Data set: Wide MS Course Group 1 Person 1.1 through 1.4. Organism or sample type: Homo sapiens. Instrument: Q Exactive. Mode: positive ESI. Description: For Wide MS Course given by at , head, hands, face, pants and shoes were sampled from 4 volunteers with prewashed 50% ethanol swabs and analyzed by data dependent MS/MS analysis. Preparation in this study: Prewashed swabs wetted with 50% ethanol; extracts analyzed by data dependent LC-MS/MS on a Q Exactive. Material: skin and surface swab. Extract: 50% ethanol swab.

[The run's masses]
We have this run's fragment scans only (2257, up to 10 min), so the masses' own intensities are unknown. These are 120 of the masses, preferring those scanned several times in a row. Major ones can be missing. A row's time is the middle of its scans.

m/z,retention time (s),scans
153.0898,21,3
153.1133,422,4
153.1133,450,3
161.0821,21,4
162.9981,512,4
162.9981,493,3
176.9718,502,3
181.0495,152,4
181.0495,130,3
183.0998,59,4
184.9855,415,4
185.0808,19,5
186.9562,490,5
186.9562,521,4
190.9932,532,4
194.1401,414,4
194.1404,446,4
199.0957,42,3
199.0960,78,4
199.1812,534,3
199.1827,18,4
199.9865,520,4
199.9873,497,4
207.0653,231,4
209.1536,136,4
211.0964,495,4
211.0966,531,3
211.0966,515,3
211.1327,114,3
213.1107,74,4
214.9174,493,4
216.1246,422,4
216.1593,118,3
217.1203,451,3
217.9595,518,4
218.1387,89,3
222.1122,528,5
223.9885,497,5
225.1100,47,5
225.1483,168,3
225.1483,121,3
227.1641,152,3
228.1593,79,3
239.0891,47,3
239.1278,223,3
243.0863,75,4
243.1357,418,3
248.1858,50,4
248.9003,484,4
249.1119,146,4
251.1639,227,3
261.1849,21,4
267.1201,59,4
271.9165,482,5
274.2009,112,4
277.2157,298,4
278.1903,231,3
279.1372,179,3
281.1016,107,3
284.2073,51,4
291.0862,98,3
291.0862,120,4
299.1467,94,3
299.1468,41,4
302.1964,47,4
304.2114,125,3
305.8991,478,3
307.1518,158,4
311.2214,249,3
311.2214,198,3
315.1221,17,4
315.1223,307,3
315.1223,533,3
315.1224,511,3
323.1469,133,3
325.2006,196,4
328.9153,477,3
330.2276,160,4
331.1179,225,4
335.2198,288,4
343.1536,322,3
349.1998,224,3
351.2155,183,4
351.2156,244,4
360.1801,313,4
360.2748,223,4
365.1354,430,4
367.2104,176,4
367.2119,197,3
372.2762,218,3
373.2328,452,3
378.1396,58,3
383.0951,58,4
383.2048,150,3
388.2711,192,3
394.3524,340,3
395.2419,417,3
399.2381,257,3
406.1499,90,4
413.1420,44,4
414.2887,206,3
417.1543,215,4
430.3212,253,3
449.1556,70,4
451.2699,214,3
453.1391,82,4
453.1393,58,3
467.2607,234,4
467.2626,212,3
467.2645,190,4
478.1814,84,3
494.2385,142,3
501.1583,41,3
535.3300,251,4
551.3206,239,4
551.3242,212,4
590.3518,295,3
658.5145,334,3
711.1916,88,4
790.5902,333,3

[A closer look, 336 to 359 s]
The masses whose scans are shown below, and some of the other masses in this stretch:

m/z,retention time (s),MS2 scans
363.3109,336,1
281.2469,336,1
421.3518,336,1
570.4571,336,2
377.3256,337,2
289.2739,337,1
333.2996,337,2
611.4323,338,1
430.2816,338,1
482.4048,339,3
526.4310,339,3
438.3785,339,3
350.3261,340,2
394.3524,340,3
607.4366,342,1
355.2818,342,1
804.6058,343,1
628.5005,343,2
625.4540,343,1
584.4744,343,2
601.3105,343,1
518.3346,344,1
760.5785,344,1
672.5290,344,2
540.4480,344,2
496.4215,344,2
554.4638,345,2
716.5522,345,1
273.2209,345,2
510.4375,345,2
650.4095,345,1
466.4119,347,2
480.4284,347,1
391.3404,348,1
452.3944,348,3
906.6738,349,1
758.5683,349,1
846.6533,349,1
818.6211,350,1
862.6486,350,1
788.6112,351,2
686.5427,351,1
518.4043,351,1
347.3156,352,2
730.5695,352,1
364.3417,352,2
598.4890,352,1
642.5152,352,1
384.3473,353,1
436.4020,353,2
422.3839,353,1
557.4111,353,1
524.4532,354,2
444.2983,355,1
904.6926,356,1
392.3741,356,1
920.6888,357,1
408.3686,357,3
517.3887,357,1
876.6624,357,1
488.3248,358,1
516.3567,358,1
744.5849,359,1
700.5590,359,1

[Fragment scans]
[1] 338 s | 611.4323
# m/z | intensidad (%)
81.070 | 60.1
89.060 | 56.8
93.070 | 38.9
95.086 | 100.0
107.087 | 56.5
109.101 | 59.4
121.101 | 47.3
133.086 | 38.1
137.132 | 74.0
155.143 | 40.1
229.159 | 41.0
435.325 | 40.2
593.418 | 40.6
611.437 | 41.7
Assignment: Tentative composition C38H59O6+.
Assigned peaks:
- 81.070 C6H9+
- 93.070 C7H9+
- 95.086 C7H11+
- 109.101 C8H13+
- 137.132 C10H17+
- 155.143 C10H19O+
- 229.159 C16H21O+
- 435.325 C30H43O2+ (C8H16O4 lost)
- 593.418 C38H57O5+ (H2O lost)
- 611.437 C38H59O6+ (precursor)

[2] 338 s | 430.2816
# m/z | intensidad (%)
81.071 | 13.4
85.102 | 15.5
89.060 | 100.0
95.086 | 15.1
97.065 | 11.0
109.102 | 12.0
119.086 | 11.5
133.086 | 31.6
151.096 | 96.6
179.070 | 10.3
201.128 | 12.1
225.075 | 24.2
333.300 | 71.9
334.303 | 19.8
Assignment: [M+NH4]+ of C19H40O7S; a weak lead is 2-[2-(2-tridecoxyethoxy)ethoxy]ethyl hydrogen sulfate, CCCCCCCCCCCCCOCCOCCOCCOS(=O)(=O)O or something close to it. A better scan would help confirm this.
Assigned peaks:
- 81.071 C6H9+
- 85.102 C6H13+
- 89.060 C4H9O2+
- 95.086 C7H11+
- 97.065 C6H9O+
- 109.102 C8H13+
- 119.086 C9H11+
- 133.086 C6H13O3+
- 151.096 C6H15O4+
- 179.070 C10H11O3+
- 201.128 C14H17O+
- 333.300 C19H41O4+ (H3NO3S lost)

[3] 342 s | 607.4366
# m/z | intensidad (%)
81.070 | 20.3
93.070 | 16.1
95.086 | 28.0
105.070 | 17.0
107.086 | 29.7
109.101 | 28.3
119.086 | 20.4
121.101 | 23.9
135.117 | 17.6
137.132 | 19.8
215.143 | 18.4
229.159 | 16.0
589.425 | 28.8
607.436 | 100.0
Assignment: Mass differences fit H2O to 589.425. Low-mass fragments fit 137.132 C10H17+, 135.117 C10H15+, 119.086 C9H11+, 109.101 C8H13+, 107.086 C8H11+, 105.070 C8H9+, 95.086 C7H11+, 93.070 C7H9+, 81.070 C6H9+.

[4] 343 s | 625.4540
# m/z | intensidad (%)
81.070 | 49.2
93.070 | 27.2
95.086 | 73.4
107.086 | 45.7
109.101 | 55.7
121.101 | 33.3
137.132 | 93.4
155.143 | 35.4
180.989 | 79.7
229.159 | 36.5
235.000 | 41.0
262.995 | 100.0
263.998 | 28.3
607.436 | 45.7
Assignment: Low-mass fragments fit 137.132 C10H17+, 109.101 C8H13+, 107.086 C8H11+, 95.086 C7H11+, 93.070 C7H9+, 81.070 C6H9+.

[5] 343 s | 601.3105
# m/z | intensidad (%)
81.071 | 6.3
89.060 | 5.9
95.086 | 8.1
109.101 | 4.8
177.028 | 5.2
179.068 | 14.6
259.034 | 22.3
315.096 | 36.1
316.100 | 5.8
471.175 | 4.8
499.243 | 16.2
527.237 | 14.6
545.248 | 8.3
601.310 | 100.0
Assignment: Mass differences fit C4H8 to 545.248. Low-mass fragments fit 109.101 C8H13+, 95.086 C7H11+, 89.060 C4H9O2+. Commonly read as 89.060 (polyethylene glycol unit), though other structures fit.

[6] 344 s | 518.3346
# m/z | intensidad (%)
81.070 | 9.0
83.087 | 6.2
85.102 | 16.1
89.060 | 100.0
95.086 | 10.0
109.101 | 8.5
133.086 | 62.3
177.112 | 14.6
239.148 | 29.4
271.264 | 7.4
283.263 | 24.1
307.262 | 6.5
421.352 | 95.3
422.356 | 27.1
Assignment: [M+NH4]+ of C23H48O9S; a weak lead is CCCCCCCCCCCCCOCCOCCOCCOCCOCCOS(=O)(=O)O or something close to it. Likely class: Organic sulfuric acids and derivatives. A better scan would help confirm this.
Assigned peaks:
- 81.070 C6H9+
- 85.102 C6H13+
- 89.060 C4H9O2+
- 95.086 C7H11+
- 109.101 C8H13+
- 133.086 C6H13O3+
- 177.112 C8H17O4+
- 239.148 C10H23O6+
- 271.264 C17H35O2+
- 283.263 C18H35O2+
- 307.262 C20H35O2+
- 421.352 C23H49O6+ (H3NO3S lost)

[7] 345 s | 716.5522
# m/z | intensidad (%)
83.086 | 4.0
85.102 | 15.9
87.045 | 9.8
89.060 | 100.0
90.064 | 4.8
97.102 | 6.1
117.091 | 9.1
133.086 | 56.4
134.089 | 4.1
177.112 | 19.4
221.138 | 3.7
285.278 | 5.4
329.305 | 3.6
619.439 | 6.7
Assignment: [M+NH4]+ of C36H74O12; a weak lead is CCCCCCCCCCCCCCOCCOCCOCCOCCOCCOCCOCCOCCOCCOCCOCCO or something close to it. Likely class: Organooxygen compounds.
Assigned peaks:
- 83.086 C6H11+
- 85.102 C6H13+
- 87.045 C4H7O2+
- 89.060 C4H9O2+
- 97.102 C7H13+
- 117.091 C6H13O2+
- 133.086 C6H13O3+
- 177.112 C8H17O4+
- 285.278 C18H37O2+

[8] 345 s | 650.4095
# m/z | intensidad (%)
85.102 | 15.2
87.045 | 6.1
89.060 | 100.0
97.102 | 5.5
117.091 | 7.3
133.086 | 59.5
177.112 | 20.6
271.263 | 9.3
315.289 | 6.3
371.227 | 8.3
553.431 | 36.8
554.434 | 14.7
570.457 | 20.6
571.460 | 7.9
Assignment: Low-mass fragments fit 133.086 C6H13O3+, 117.091 C6H13O2+, 97.102 C7H13+, 89.060 C4H9O2+, 87.045 C4H7O2+, 85.102 C6H13+. Commonly read as 133.086 (polyethylene glycol unit), 89.060 (polyethylene glycol unit), though other structures fit.

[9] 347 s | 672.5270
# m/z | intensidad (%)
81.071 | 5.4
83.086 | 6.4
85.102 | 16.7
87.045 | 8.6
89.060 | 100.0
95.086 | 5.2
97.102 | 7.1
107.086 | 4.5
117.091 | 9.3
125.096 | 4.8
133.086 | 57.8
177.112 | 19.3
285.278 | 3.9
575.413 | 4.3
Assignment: C34H74NO11+; most likely C34H70O11 as [M+NH4]+. No structure assigned.
Assigned peaks:
- 83.086 C6H11+
- 85.102 C6H13+
- 87.045 C4H7O2+
- 89.060 C4H9O2+
- 95.086 C7H11+
- 97.102 C7H13+
- 107.086 C8H11+
- 117.091 C6H13O2+
- 133.086 C6H13O3+
- 177.112 C8H17O4+
Chance of each structure for C34H70O11 [M+NH4]+:
- 21% CCCCCCCCCCCCCCOCCOCCOCCOCCOCCOCCOCCOCCOCCOCCO
- 79% other

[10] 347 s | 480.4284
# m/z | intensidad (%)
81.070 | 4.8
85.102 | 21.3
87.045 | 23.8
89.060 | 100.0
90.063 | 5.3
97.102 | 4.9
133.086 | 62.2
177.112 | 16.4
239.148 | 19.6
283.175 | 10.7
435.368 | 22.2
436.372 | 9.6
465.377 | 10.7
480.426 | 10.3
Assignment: [M+NH4]+ of C26H54O6; a weak lead is 2-[2-[2-[2-(2-hexadecoxyethoxy)ethoxy]ethoxy]ethoxy]ethanol, CCCCCCCCCCCCCCCCOCCOCCOCCOCCOCCO or something close to it.
Assigned peaks:
- 81.070 C6H9+
- 85.102 C6H13+
- 87.045 C4H7O2+
- 97.102 C7H13+
- 239.148 C10H23O6+
- 435.368 C24H51O6+ (C2H7N lost)
- 480.426 C26H58NO6+ (precursor)

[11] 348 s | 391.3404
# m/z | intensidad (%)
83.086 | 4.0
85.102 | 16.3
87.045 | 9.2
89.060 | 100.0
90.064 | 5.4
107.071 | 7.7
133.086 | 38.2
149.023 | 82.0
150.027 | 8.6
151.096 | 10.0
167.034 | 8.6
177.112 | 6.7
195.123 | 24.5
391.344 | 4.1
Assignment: [M+H]+ of C22H46O5; probably 2-[2-[2-(2-tetradecoxyethoxy)ethoxy]ethoxy]ethanol, CCCCCCCCCCCCCCOCCOCCOCCOCCO or a near isomer. Likely class: Organooxygen compounds.
Assigned peaks:
- 83.086 C6H11+
- 85.102 C6H13+
- 87.045 C4H7O2+
- 107.071 C4H11O3+
- 151.096 C6H15O4+
- 195.123 C8H19O5+ (C14H28 lost)
- 391.344 C22H47O5+ (precursor)

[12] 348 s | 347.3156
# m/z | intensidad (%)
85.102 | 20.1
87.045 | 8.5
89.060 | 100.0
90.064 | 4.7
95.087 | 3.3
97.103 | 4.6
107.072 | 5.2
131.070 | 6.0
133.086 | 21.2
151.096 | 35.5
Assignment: [M+H]+ of C20H42O4; probably 2-[2-(2-tetradecoxyethoxy)ethoxy]ethanol, CCCCCCCCCCCCCCOCCOCCOCCO or a near isomer. Likely class: Organooxygen compounds.
Assigned peaks:
- 85.102 C6H13+
- 87.045 C4H7O2+
- 131.070 C6H11O3+
- 151.096 C6H15O4+ (C14H28 lost)

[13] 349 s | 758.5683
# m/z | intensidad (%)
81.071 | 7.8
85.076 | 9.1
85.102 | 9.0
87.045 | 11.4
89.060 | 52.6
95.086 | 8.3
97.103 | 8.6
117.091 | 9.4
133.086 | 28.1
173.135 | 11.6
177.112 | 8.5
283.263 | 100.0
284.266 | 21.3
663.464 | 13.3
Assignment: Low-mass fragments fit 133.086 C6H13O3+, 117.091 C6H13O2+, 95.086 C7H11+, 89.060 C4H9O2+, 85.102 C6H13+, 85.076 C4H9N2+, 81.071 C6H9+. Commonly read as 133.086 (polyethylene glycol unit), 89.060 (polyethylene glycol unit), though other structures fit.

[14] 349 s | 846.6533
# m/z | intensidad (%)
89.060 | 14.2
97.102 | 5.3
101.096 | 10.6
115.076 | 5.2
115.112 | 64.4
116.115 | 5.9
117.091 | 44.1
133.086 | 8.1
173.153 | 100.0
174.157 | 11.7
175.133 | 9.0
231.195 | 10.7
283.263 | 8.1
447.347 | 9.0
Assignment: C43H92NO14+; most likely C43H88O14 as [M+NH4]+. No structure assigned. Likely class: Organooxygen compounds.
Assigned peaks:
- 89.060 C4H9O2+
- 97.102 C7H13+
- 101.096 C6H13O+
- 115.076 C6H11O2+
- 115.112 C7H15O+
- 117.091 C6H13O2+
- 133.086 C6H13O3+
- 173.153 C10H21O2+
- 175.133 C9H19O3+
- 231.195 C13H27O3+
- 283.263 C18H35O2+
- 447.347 C28H47O4+
Chance of each structure for C43H88O14 [M+NH4]+:
- 17% CCCCOCC(C)OCC(C)OCC(C)OCC(C)OCC(C)OCC(C)OCC(C)OCC(C)OCC(C)OCC(C)OCC(C)OCC(C)OCC(C)O (in silico)
- 9% CCCCOC(C)COC(C)COC(C)COC(C)COC(C)COC(C)COC(C)COC(C)COC(C)COC(C)COC(C)COC(C)COC(C)CO
- 74% other

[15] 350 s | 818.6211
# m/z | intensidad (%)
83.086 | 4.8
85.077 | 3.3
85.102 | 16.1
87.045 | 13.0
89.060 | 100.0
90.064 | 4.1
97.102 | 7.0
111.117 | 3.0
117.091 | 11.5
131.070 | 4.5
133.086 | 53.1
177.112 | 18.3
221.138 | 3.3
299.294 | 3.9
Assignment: C41H88NO14+; most likely C41H84O14 as [M+NH4]+. No structure assigned.
Assigned peaks:
- 83.086 C6H11+
- 85.102 C6H13+
- 87.045 C4H7O2+
- 89.060 C4H9O2+
- 97.102 C7H13+
- 117.091 C6H13O2+
- 131.070 C6H11O3+
- 133.086 C6H13O3+
- 177.112 C8H17O4+
Chance of each structure for C41H84O14 [M+NH4]+:
- 50% CCCCCCCCCCCCCCCOCCOCCOCCOCCOCCOCCOCCOCCOCCOCCOCCOCCOCCO
- 50% other

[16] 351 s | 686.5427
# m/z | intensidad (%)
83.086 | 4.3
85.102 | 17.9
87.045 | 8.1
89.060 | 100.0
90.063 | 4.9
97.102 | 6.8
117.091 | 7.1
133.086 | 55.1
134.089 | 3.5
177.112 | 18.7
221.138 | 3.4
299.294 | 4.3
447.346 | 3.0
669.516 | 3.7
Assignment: [M+NH4]+ of C35H72O11; a weak lead is CCCCCCCCCCCCCCCOCCOCCOCCOCCOCCOCCOCCOCCOCCOCCO or something close to it. Likely class: Organooxygen compounds.
Assigned peaks:
- 83.086 C6H11+
- 85.102 C6H13+
- 87.045 C4H7O2+
- 89.060 C4H9O2+
- 97.102 C7H13+
- 117.091 C6H13O2+
- 133.086 C6H13O3+
- 177.112 C8H17O4+
- 299.294 C19H39O2+
Chance of each structure for C35H72O11 [M+NH4]+:
- 40% CCCCCCCCCCCCCCCOCCOCCOCCOCCOCCOCCOCCOCCOCCOCCO
- 60% other

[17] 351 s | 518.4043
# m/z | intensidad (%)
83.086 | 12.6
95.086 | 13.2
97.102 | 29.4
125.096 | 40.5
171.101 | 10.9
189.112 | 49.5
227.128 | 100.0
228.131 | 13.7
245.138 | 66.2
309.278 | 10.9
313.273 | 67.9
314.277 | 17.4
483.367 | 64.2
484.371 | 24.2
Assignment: Tentative composition C28H56NO7+.
Assigned peaks:
- 83.086 C6H11+
- 95.086 C7H11+
- 97.102 C7H13+
- 171.101 C9H15O3+
- 189.112 C9H17O4+
- 227.128 C12H19O4+
- 245.138 C12H21O5+
- 309.278 C20H37O2+
- 313.273 C19H37O3+
- 483.367 C28H51O6+ (H2O + NH3 lost)

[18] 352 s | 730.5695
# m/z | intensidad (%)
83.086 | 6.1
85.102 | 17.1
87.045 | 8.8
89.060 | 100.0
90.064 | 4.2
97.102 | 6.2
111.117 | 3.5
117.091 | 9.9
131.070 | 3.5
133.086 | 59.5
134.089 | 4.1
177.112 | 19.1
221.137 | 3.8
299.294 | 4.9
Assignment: [M+NH4]+ of C37H76O12; a weak lead is CCCCCCCCCCCCCCCOCCOCCOCCOCCOCCOCCOCCOCCOCCOCCOCCO or something close to it. Likely class: Organooxygen compounds.
Assigned peaks:
- 83.086 C6H11+
- 85.102 C6H13+
- 87.045 C4H7O2+
- 89.060 C4H9O2+
- 97.102 C7H13+
- 117.091 C6H13O2+
- 133.086 C6H13O3+
- 177.112 C8H17O4+
- 299.294 C19H39O2+
Chance of each structure for C37H76O12 [M+NH4]+:
- 41% CCCCCCCCCCCCCCCOCCOCCOCCOCCOCCOCCOCCOCCOCCOCCOCCO
- 59% other

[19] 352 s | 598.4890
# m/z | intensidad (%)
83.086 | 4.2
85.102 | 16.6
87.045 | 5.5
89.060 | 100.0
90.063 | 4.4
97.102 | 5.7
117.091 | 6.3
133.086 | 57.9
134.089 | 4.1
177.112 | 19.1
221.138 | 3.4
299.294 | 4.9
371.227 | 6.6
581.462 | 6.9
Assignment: [M+NH4]+ of C31H64O9; a weak lead is CCCCCCCCCCCCCCCOCCOCCOCCOCCOCCOCCOCCOCCO or something close to it. Likely class: Organooxygen compounds.
Assigned peaks:
- 83.086 C6H11+
- 85.102 C6H13+
- 87.045 C4H7O2+
- 97.102 C7H13+
- 117.091 C6H13O2+
- 299.294 C19H39O2+
- 371.227 C16H35O9+
- 581.462 C31H65O9+ (NH3 lost)

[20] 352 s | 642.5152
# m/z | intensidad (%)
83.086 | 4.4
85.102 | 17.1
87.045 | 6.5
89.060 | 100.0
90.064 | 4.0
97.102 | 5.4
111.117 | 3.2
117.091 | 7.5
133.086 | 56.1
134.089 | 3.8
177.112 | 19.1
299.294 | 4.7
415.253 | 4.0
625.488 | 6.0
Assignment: [M+NH4]+ of C33H68O10; a weak lead is CCCCCCCCCCCCCCCOCCOCCOCCOCCOCCOCCOCCOCCOCCO or something close to it. Likely class: Organooxygen compounds.
Assigned peaks:
- 83.086 C6H11+
- 85.102 C6H13+
- 87.045 C4H7O2+
- 89.060 C4H9O2+
- 97.102 C7H13+
- 117.091 C6H13O2+
- 133.086 C6H13O3+
- 177.112 C8H17O4+
- 299.294 C19H39O2+
- 625.488 C33H69O10+ (NH3 lost)

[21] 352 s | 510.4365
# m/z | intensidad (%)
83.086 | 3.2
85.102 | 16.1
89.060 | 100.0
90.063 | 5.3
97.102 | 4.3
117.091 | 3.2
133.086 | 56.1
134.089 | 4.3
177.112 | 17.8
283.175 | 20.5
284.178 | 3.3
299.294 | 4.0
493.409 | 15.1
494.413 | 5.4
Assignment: [M+NH4]+ of C27H56O7; a weak lead is CCCCCCCCCCCCCCCOCCOCCOCCOCCOCCOCCO or something close to it. Likely class: Organooxygen compounds.
Assigned peaks:
- 85.102 C6H13+
- 97.102 C7H13+
- 283.175 C12H27O7+
- 493.409 C27H57O7+ (NH3 lost)

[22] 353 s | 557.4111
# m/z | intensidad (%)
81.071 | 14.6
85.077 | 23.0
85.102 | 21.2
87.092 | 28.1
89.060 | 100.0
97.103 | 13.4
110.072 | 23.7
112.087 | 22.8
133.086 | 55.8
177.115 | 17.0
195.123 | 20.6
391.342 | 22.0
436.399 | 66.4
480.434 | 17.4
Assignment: Low-mass fragments fit 133.086 C6H13O3+, 112.087 C5H10N3+, 89.060 C4H9O2+, 87.092 C4H11N2+, 85.102 C6H13+, 85.077 C4H9N2+. Commonly read as 133.086 (polyethylene glycol unit), 89.060 (polyethylene glycol unit), though other structures fit.

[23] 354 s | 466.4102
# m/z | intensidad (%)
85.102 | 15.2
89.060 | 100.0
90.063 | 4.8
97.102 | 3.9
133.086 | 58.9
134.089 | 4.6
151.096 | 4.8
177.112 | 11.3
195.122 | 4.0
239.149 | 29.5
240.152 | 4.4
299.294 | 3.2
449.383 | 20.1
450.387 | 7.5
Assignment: [M+NH4]+ of C25H52O6; a weak lead is CCCCCCCCCCCCCCCOCCOCCOCCOCCOCCO or something close to it. Likely class: Organooxygen compounds.
Assigned peaks:
- 85.102 C6H13+
- 151.096 C6H15O4+
- 195.122 C8H19O5+
- 239.149 C10H23O6+
- 449.383 C25H53O6+ (NH3 lost)

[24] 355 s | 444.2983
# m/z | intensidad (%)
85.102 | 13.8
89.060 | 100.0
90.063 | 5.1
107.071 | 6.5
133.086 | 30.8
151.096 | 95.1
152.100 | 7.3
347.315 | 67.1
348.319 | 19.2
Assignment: [M+NH4]+ of C20H42O7S; probably 2-[2-(2-tetradecoxyethoxy)ethoxy]ethyl hydrogen sulfate, CCCCCCCCCCCCCCOCCOCCOCCOS(=O)(=O)O or a near isomer. Likely class: Organic sulfuric acids and derivatives.
Assigned peaks:
- 85.102 C6H13+
- 89.060 C4H9O2+
- 107.071 C4H11O3+
- 133.086 C6H13O3+
- 151.096 C6H15O4+
- 347.315 C20H43O4+ (H3NO3S lost)

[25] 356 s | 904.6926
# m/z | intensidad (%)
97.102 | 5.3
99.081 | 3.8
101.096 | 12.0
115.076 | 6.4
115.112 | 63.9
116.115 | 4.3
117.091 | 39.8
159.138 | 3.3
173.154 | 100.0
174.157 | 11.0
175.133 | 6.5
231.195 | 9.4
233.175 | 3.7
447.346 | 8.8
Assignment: Tentative composition C46H98NO15+. Likely class: Organooxygen compounds.
Assigned peaks:
- 97.102 C7H13+
- 101.096 C6H13O+
- 115.076 C6H11O2+
- 115.112 C7H15O+
- 117.091 C6H13O2+
- 173.154 C10H21O2+
- 175.133 C9H19O3+
- 231.195 C13H27O3+
- 447.346 C28H47O4+
Chance of each structure for C46H94O15 [M+NH4]+:
- 43% CCCCOCC(C)OCC(C)OCC(C)OCC(C)OCC(C)OCC(C)OCC(C)OCC(C)OCC(C)OCC(C)OCC(C)OCC(C)OCC(C)OCC(C)O
- 9% CCCCOC(C)COC(C)COC(C)COC(C)COC(C)COC(C)COC(C)COC(C)COC(C)COC(C)COC(C)COC(C)COC(C)COC(C)CO
- 48% other

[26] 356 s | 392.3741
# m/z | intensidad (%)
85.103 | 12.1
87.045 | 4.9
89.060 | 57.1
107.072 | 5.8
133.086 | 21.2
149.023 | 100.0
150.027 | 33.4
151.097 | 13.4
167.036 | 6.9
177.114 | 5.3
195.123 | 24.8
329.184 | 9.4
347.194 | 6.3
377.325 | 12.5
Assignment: Tentative composition C22H50NO4+.

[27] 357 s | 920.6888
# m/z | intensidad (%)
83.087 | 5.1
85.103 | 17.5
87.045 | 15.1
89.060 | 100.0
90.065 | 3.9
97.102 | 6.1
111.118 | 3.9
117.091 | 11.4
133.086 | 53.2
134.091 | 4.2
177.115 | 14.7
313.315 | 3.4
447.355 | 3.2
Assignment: [M+NH4]+ of C46H94O16; a weak lead is CCCCCCCCCCCCCCCCOCCOCCOCCOCCOCCOCCOCCOCCOCCOCCOCCOCCOCCOCCOCCO or something close to it. Likely class: Organooxygen compounds.
Assigned peaks:
- 87.045 C4H7O2+
- 89.060 C4H9O2+
- 97.102 C7H13+
- 117.091 C6H13O2+
- 133.086 C6H13O3+
- 177.115 C11H15NO+•
Chance of each structure for C46H94O16 [M+NH4]+:
- 37% CCCCCCCCCCCCCCCCOCCOCCOCCOCCOCCOCCOCCOCCOCCOCCOCCOCCOCCOCCOCCO
- 63% other

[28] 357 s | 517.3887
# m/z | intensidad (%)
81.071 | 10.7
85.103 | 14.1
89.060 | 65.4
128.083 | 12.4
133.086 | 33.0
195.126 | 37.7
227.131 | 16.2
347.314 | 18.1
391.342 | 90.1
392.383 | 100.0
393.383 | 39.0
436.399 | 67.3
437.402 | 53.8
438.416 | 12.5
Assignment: Low-mass fragments fit 133.086 C6H13O3+, 89.060 C4H9O2+. Commonly read as 133.086 (polyethylene glycol unit), 89.060 (polyethylene glycol unit), though other structures fit.

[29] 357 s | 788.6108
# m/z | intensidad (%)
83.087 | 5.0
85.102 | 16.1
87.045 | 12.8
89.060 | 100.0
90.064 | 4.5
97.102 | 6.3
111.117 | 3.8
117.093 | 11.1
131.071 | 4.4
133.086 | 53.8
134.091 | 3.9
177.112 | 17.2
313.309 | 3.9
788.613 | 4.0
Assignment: [M+NH4]+ of C40H82O13; a weak lead is CCCCCCCCCCCCCCCCOCCOCCOCCOCCOCCOCCOCCOCCOCCOCCOCCOCCO or something close to it. Likely class: Organooxygen compounds.
Assigned peaks:
- 85.102 C6H13+
- 89.060 C4H9O2+
- 97.102 C7H13+
- 131.071 C6H11O3+
- 133.086 C6H13O3+
- 177.112 C8H17O4+
- 788.613 C40H86NO13+ (precursor)
Chance of each structure for C40H82O13 [M+NH4]+:
- 38% CCCCCCCCCCCCCCCCOCCOCCOCCOCCOCCOCCOCCOCCOCCOCCOCCOCCO
- 5% CCCCCCCCC(CCCCCC)COCCOCCOCCOCCOCCOCCOCCOCCOCCOCCOCCOCCO
- 4% CCCCCCCCCCCCC(CC)COCCOCCOCCOCCOCCOCCOCCOCCOCCOCCOCCOCCO
- 53% other

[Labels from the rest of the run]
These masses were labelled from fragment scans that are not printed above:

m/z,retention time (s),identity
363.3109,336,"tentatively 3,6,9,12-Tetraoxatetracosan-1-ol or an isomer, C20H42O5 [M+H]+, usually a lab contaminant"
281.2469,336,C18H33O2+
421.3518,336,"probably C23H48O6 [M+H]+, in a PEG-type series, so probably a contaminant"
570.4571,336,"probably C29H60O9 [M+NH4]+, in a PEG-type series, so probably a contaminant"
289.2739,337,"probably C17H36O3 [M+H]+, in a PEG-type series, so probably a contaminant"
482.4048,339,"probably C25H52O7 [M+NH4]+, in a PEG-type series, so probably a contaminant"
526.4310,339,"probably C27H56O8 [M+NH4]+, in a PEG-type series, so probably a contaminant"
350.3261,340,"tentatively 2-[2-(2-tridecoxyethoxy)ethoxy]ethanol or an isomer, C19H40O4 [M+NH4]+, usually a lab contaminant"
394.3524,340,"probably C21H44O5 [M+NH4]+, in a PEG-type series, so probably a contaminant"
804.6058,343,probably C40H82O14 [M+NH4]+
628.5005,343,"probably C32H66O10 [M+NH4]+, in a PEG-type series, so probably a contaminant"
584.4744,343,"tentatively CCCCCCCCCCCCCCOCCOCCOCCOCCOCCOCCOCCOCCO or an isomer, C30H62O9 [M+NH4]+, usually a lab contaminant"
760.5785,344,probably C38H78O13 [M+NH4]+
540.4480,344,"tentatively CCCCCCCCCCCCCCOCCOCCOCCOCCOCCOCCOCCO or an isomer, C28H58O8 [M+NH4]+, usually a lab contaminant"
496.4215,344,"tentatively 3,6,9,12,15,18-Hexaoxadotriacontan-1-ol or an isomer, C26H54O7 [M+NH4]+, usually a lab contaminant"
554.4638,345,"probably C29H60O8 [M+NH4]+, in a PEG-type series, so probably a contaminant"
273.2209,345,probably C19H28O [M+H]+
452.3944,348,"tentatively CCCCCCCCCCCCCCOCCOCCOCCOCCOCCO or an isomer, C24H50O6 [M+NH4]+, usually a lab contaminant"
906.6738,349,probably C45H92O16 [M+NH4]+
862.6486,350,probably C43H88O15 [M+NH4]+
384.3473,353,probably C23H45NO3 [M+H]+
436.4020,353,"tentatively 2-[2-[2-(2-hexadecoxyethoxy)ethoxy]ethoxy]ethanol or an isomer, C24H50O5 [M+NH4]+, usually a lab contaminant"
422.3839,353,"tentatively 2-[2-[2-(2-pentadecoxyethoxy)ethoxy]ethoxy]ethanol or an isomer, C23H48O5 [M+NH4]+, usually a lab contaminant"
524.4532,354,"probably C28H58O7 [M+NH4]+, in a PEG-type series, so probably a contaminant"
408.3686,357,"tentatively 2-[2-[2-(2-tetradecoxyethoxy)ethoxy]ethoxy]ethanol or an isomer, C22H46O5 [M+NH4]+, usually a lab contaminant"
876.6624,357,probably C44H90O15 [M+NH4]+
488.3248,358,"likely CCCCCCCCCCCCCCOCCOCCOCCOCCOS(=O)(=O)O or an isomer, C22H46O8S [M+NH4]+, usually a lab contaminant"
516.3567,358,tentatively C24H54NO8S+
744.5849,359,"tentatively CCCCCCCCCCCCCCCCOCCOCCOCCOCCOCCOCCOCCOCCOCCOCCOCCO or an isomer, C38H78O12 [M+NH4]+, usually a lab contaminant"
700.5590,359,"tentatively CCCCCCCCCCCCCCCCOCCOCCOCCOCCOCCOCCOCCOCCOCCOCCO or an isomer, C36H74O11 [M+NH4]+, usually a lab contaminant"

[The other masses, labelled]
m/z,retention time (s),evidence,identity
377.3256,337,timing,"probably [M+H]+ of the molecule that gives 394.3524 (C21H44O5), in a PEG-type series, so probably a contaminant"
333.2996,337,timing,"probably [M+H]+ of the molecule that gives 350.3261 (tentatively 2-[2-(2-tridecoxyethoxy)ethoxy]ethanol or an isomer), usually a lab contaminant"
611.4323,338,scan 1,tentatively C38H59O6+
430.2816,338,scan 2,"tentatively 2-[2-(2-tridecoxyethoxy)ethoxy]ethyl hydrogen sulfate or an isomer, C19H40O7S [M+NH4]+, usually a lab contaminant"
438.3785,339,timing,"probably [M+NH4]+ of the molecule that gives 421.3518 (C23H48O6), in a PEG-type series, so probably a contaminant"
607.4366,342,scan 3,not assigned
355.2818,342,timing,"probably [M+Na]+ of the molecule that gives 350.3261 (tentatively 2-[2-(2-tridecoxyethoxy)ethoxy]ethanol or an isomer), usually a lab contaminant"
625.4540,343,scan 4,not assigned
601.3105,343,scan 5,not assigned
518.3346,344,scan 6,"tentatively CCCCCCCCCCCCCOCCOCCOCCOCCOCCOS(=O)(=O)O or an isomer, C23H48O9S [M+NH4]+, usually a lab contaminant"
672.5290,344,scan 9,"probably C34H70O11 [M+NH4]+, in a PEG-type series, so probably a contaminant"
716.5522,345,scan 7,"tentatively CCCCCCCCCCCCCCOCCOCCOCCOCCOCCOCCOCCOCCOCCOCCOCCO or an isomer, C36H74O12 [M+NH4]+, usually a lab contaminant"
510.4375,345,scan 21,"tentatively CCCCCCCCCCCCCCCOCCOCCOCCOCCOCCOCCO or an isomer, C27H56O7 [M+NH4]+, usually a lab contaminant"
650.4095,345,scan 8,not assigned
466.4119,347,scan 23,"tentatively CCCCCCCCCCCCCCCOCCOCCOCCOCCOCCO or an isomer, C25H52O6 [M+NH4]+, usually a lab contaminant"
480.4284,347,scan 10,"tentatively 2-[2-[2-[2-(2-hexadecoxyethoxy)ethoxy]ethoxy]ethoxy]ethanol or an isomer, C26H54O6 [M+NH4]+, usually a lab contaminant"
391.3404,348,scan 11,"likely 2-[2-[2-(2-tetradecoxyethoxy)ethoxy]ethoxy]ethanol or an isomer, C22H46O5 [M+H]+, usually a lab contaminant"
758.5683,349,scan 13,not assigned
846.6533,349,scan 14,probably C43H88O14 [M+NH4]+
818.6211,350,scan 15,probably C41H84O14 [M+NH4]+
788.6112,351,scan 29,"tentatively CCCCCCCCCCCCCCCCOCCOCCOCCOCCOCCOCCOCCOCCOCCOCCOCCOCCO or an isomer, C40H82O13 [M+NH4]+, usually a lab contaminant"
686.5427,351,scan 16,"tentatively CCCCCCCCCCCCCCCOCCOCCOCCOCCOCCOCCOCCOCCOCCOCCO or an isomer, C35H72O11 [M+NH4]+, usually a lab contaminant"
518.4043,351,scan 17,tentatively C28H56NO7+
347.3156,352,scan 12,"likely 2-[2-(2-tetradecoxyethoxy)ethoxy]ethanol or an isomer, C20H42O4 [M+H]+, usually a lab contaminant"
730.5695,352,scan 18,"tentatively CCCCCCCCCCCCCCCOCCOCCOCCOCCOCCOCCOCCOCCOCCOCCOCCO or an isomer, C37H76O12 [M+NH4]+, usually a lab contaminant"
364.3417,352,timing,"probably [M+NH4]+ of the molecule that gives 347.3156 (likely 2-[2-(2-tetradecoxyethoxy)ethoxy]ethanol or an isomer), usually a lab contaminant"
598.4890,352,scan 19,"tentatively CCCCCCCCCCCCCCCOCCOCCOCCOCCOCCOCCOCCOCCO or an isomer, C31H64O9 [M+NH4]+, usually a lab contaminant"
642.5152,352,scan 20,"tentatively CCCCCCCCCCCCCCCOCCOCCOCCOCCOCCOCCOCCOCCOCCO or an isomer, C33H68O10 [M+NH4]+, usually a lab contaminant"
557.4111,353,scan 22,not assigned
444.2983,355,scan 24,"likely 2-[2-(2-tetradecoxyethoxy)ethoxy]ethyl hydrogen sulfate or an isomer, C20H42O7S [M+NH4]+, usually a lab contaminant"
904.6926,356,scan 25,tentatively C46H98NO15+
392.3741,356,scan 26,tentatively C22H50NO4+
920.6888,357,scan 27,"tentatively CCCCCCCCCCCCCCCCOCCOCCOCCOCCOCCOCCOCCOCCOCCOCCOCCOCCOCCOCCOCCO or an isomer, C46H94O16 [M+NH4]+, usually a lab contaminant"
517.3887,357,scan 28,not assigned

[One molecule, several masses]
- At 336 s, 2 masses probably come from one molecule, C23H48O6, in a PEG-type series, so probably a contaminant: 421.3518 [M+H]+ and 438.3785 [M+NH4]+.
- At 340 s, 3 masses probably come from one molecule, tentatively 2-[2-(2-tridecoxyethoxy)ethoxy]ethanol or an isomer (C19H40O4), usually a lab contaminant: 350.3261 [M+NH4]+, 333.2996 [M+H]+ and 355.2818 [M+Na]+.
- At 340 s, 2 masses probably come from one molecule, C21H44O5, in a PEG-type series, so probably a contaminant: 394.3524 [M+NH4]+ and 377.3256 [M+H]+.
- At 352 s, 2 masses probably come from one molecule, likely 2-[2-(2-tetradecoxyethoxy)ethoxy]ethanol or an isomer (C20H42O4), usually a lab contaminant: 347.3156 [M+H]+ and 364.3417 [M+NH4]+.